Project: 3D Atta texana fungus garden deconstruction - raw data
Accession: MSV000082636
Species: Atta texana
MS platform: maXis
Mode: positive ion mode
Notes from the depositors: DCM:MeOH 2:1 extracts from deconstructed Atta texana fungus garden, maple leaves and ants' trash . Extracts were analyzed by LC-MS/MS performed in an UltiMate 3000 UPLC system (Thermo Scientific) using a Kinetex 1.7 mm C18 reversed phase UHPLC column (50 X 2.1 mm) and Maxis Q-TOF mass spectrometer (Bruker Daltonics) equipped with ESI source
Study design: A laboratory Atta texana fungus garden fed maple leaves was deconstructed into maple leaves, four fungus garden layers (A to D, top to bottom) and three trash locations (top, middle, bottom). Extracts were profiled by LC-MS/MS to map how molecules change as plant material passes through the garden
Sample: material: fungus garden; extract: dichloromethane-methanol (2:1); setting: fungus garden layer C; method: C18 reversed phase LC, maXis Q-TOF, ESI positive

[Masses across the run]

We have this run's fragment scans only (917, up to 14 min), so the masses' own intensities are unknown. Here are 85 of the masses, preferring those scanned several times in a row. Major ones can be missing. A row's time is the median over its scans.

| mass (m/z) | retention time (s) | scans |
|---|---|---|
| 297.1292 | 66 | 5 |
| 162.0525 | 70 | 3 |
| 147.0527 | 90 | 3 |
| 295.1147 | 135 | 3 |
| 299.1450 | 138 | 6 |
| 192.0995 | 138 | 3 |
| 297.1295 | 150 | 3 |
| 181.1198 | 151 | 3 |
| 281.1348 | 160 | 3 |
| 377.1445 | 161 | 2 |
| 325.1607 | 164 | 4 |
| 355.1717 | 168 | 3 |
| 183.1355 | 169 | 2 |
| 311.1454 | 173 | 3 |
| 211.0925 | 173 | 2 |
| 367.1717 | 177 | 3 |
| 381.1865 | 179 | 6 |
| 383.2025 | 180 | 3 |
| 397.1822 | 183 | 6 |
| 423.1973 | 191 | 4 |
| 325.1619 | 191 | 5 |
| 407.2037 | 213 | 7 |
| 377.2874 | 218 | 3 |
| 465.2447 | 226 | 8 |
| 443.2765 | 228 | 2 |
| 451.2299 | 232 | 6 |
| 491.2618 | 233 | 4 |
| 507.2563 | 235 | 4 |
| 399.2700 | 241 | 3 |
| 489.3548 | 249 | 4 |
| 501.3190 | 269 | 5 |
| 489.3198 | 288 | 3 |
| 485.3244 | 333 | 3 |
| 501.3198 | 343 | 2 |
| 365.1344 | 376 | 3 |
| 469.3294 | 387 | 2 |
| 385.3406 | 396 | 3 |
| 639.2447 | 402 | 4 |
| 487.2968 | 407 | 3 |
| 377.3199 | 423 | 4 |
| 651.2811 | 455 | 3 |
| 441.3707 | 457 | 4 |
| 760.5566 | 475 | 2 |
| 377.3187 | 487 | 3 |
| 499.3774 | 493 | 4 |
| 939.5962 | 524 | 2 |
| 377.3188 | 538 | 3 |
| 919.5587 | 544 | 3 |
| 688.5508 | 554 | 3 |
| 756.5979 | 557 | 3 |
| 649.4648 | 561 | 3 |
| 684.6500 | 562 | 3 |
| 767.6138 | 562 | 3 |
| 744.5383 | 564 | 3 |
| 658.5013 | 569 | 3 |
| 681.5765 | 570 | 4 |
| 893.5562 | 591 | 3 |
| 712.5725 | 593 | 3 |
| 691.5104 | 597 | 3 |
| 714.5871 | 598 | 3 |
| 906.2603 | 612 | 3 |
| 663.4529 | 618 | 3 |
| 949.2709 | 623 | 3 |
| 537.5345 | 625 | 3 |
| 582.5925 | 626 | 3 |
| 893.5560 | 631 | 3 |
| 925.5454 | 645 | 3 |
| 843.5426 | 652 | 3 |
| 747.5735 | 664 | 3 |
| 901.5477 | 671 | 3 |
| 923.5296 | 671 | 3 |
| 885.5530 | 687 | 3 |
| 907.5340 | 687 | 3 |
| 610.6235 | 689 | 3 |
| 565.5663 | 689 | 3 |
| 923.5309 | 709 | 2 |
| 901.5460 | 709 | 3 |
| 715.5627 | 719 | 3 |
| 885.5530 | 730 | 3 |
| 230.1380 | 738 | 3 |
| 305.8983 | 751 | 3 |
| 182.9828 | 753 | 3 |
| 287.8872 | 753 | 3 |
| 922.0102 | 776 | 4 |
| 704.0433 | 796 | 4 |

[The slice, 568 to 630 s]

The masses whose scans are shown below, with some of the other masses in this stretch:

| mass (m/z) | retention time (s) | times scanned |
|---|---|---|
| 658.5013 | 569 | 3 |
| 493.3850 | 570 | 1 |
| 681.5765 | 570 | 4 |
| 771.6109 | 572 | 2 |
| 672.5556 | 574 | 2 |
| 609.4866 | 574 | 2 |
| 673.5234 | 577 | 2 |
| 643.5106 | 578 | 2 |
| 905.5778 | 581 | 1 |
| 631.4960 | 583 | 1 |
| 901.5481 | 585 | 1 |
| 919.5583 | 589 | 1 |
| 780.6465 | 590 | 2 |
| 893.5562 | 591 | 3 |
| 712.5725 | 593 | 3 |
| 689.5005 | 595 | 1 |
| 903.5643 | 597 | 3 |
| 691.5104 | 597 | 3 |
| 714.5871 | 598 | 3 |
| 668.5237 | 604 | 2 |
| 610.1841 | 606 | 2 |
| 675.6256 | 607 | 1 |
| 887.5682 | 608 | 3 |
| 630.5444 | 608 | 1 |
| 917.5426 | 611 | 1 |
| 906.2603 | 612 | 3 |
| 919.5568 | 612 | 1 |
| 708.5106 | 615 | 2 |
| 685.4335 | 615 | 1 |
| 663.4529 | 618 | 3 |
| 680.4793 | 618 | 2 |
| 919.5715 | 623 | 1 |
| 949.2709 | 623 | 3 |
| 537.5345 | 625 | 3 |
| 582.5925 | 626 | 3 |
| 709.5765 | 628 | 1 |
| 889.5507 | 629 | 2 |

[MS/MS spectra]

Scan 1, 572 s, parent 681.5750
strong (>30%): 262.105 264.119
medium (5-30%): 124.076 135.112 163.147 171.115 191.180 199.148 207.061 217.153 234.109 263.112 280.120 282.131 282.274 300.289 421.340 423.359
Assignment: By mass alone: 163.147 C12H19+, 135.112 C5H15N2O2+, 124.076 C7H10NO+.

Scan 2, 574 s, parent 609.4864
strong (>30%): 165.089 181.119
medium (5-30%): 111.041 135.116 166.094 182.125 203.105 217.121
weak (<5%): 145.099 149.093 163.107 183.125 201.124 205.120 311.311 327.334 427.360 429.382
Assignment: Ion formula probably C40H65O4+. This scan alone may not settle the call. Much of the strong signal is not assigned to this ion.

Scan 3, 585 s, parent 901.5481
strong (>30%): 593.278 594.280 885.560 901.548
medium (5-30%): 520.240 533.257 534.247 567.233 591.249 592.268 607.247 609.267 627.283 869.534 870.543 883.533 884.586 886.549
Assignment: Ion formula probably C55H73N4O7+. This ion alone may not settle the call. Confidence 0.61.
Annotated peaks:
901.548 C55H73N4O7+ (precursor)
883.533 C55H71N4O6+ (H2O lost)
593.278 C35H37N4O5+
592.268 C37H38NO6+
591.249 C36H35N2O6+
534.247 C31H36NO7+
533.257 C33H33N4O3+
520.240 C38H32O2+•

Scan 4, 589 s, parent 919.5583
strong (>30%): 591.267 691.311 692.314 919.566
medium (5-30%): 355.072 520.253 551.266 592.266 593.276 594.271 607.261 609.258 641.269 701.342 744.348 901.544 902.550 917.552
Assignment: Ion formula probably C55H75N4O8+. This scan alone may not settle the call. Confidence 0.80.
Annotated peaks:
919.566 C55H75N4O8+ (precursor)
901.544 C55H73N4O7+ (H2O lost)
701.342 C43H47N3O6+•
691.311 C40H43N4O7+
609.258 C36H37N2O7+
594.271 C36H38N2O6+•
593.276 C35H37N4O5+
591.267 C33H39N2O8+
355.072 C21H11N2O4+

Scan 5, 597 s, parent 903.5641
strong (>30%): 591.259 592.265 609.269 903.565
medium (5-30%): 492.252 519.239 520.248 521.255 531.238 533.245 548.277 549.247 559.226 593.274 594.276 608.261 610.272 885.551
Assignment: Likely formula C55H74N4O7 ([M+H]+, ion C55H75N4O7+). Confidence 0.87.
Annotated peaks:
903.565 C55H75N4O7+ (precursor)
885.551 C55H73N4O6+ (H2O lost)
609.269 C35H37N4O6+
608.261 C37H38NO7+
593.274 C35H37N4O5+
591.259 C35H35N4O5+
533.245 C34H33N2O4+
520.248 C34H34NO4+
492.252 C33H34NO3+

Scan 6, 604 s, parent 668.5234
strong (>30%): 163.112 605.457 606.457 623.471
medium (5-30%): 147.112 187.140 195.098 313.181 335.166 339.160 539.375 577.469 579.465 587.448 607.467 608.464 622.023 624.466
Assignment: Ion formula probably C42H70NO5+. Confidence 0.59.
Annotated peaks:
605.457 C40H61O4+
587.448 C40H59O3+
579.465 C38H61NO3+•
577.469 C35H63NO5+•
539.375 C34H51O5+ (C8H19N lost)
339.160 C21H23O4+
313.181 C23H23N+•
163.112 C11H15O+

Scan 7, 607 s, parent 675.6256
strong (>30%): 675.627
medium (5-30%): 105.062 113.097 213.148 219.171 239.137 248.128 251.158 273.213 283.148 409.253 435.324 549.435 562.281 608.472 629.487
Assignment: Ion formula probably C42H84NaO4+. This ion alone may not settle the call.

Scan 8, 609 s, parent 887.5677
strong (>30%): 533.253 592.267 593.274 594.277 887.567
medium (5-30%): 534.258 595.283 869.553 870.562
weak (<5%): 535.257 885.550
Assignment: Likely formula C55H74N4O6 ([M+H]+, ion C55H75N4O6+). Confidence 0.98. Likely class: Tetrapyrroles and derivatives.
Annotated peaks:
887.567 C55H75N4O6+ (precursor)
869.553 C55H73N4O5+ (H2O lost)
593.274 C35H37N4O5+
592.267 C37H38NO6+
533.253 C33H33N4O3+

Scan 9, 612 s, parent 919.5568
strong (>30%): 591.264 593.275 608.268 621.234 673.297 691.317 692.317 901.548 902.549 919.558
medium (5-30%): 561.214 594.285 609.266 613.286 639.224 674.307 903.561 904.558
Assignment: Losses from the precursor: H2O to 901.548.

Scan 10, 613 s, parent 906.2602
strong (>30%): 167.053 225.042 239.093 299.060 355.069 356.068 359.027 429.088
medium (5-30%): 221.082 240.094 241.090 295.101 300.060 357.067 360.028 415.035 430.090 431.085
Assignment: Reads as siloxane background ion. Confidence 0.95.

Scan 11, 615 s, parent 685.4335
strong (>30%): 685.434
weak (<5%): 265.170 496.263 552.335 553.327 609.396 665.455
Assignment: Ion formula probably C42H63NaO4P+. This ion alone may not settle the call.

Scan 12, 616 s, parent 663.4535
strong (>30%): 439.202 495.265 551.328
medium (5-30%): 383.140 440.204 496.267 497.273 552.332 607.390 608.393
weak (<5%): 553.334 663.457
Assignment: [M+H]+, C42H63O4P, CC(C)(C)c1ccc(OP(=O)(Oc2ccc(C(C)(C)C)cc2C(C)(C)C)Oc2ccc(C(C)(C)C)cc2C(C)(C)C)c(C(C)(C)C)c1, Tris(2,4-di-tert-butylphenyl)phosphate [level 2].
Annotated peaks:
663.457 C42H64O4P+ (precursor)
607.390 C38H56O4P+ (C4H8 lost)
551.328 C34H48O4P+ (C8H16 lost)
495.265 C30H40O4P+ (C12H24 lost)
439.202 C26H32O4P+
383.140 C22H24O4P+

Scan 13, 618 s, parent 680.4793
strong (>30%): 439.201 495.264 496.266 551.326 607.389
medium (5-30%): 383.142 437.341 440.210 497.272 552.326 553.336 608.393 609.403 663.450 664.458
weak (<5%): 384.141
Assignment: Comes out with scan 12, and the two masses fit one molecule, C42H63O4P, as [M+H]+ there and [M+NH4]+ here. The ion is then C42H67NO4P+.
Annotated peaks:
663.450 C42H64O4P+ (NH3 lost)
609.403 C38H58O4P+ (C4H9N lost)
607.389 C38H56O4P+ (C4H11N lost)
552.326 C33H47NO4P+ (C9H20 lost)
551.326 C34H48O4P+ (C8H19N lost)
495.264 C30H40O4P+ (C12H27N lost)
439.201 C26H32O4P+
383.142 C22H24O4P+

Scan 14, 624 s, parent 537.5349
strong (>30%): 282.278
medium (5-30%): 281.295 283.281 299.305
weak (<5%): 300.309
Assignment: [M+H]+ of C34H68N2O2; a weak lead is N-[2-(hexadecanoylamino)ethyl]hexadecanamide, CCCCCCCCCCCCCCCC(=O)NCCNC(=O)CCCCCCCCCCCCCCC or something close to it. Confidence 0.68.
Annotated peaks:
299.305 C18H39N2O+
282.278 C18H36NO+
281.295 C18H37N2+

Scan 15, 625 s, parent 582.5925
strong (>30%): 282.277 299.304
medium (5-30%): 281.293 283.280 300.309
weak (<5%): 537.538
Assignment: Likely N-[2-(hexadecanoylamino)ethyl]octadecanamide, CCCCCCCCCCCCCCCCCC(=O)NCCNC(=O)CCCCCCCCCCCCCCC or a close isomer (C36H72N2O2, [M+NH4]+). Confidence 0.71.
Annotated peaks:
299.304 C18H39N2O+
282.277 C18H36NO+

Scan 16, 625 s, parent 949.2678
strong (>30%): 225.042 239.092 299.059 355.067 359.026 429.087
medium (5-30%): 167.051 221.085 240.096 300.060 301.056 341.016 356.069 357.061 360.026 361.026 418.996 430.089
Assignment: Reads as siloxane background ion. Confidence 0.95.

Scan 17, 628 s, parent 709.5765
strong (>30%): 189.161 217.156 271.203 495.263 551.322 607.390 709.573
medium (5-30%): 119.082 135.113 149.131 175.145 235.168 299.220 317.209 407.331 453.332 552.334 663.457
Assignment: Likely formula C46H76O5 ([M+H]+, ion C46H77O5+). Much of the strong signal is not assigned to this ion.

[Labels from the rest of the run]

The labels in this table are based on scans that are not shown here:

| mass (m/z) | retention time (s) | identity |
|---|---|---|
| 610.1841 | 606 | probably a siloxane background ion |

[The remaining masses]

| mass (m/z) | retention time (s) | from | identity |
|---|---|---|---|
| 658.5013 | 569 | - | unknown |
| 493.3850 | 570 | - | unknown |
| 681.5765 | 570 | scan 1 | unknown |
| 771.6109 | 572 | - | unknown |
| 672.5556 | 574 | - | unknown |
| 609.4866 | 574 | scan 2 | tentatively C40H65O4+ (the spectrum may be mixed) |
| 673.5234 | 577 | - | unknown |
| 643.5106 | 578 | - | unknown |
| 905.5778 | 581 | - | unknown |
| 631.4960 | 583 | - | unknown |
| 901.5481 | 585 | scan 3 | tentatively C55H73N4O7+ |
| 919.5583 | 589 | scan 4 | tentatively C55H75N4O8+ |
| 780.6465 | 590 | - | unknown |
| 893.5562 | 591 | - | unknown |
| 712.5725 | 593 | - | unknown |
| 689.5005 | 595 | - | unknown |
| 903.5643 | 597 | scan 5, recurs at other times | probably C55H74N4O7 [M+H]+ (perhaps background, or a peak's tail) |
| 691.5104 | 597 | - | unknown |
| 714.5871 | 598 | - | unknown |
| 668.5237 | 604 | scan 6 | tentatively C42H70NO5+ |
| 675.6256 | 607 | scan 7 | tentatively C42H84NaO4+ |
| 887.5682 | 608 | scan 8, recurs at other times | probably C55H74N4O6 [M+H]+ (perhaps background, or a peak's tail) |
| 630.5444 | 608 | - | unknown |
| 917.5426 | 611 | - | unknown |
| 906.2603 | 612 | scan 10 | probably a siloxane background ion |
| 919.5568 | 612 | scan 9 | unknown |
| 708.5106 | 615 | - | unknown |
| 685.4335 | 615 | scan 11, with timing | probably [M+Na]+ of the molecule that gives 663.4529 (putatively Tris(2,4-di-tert-butylphenyl)phosphate), usually a lab contaminant |
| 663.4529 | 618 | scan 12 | putatively Tris(2,4-di-tert-butylphenyl)phosphate, C42H63O4P [M+H]+, usually a lab contaminant |
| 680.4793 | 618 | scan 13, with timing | probably [M+NH4]+ of the molecule that gives 663.4529 (putatively Tris(2,4-di-tert-butylphenyl)phosphate), usually a lab contaminant |
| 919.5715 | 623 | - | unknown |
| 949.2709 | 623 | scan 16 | probably a siloxane background ion |
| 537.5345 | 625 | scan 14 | tentatively N-[2-(hexadecanoylamino)ethyl]hexadecanamide or an isomer, C34H68N2O2 [M+H]+, usually a lab contaminant |
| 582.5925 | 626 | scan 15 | likely N-[2-(hexadecanoylamino)ethyl]octadecanamide or an isomer, C36H72N2O2 [M+NH4]+, usually a lab contaminant |
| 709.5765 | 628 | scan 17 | probably C46H76O5 [M+H]+ (the spectrum may be mixed) |
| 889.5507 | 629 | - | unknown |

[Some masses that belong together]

- At 618 s, 3 masses probably come from one molecule, putatively Tris(2,4-di-tert-butylphenyl)phosphate (C42H63O4P), usually a lab contaminant: 663.4529 [M+H]+, 685.4335 [M+Na]+ and 680.4793 [M+NH4]+.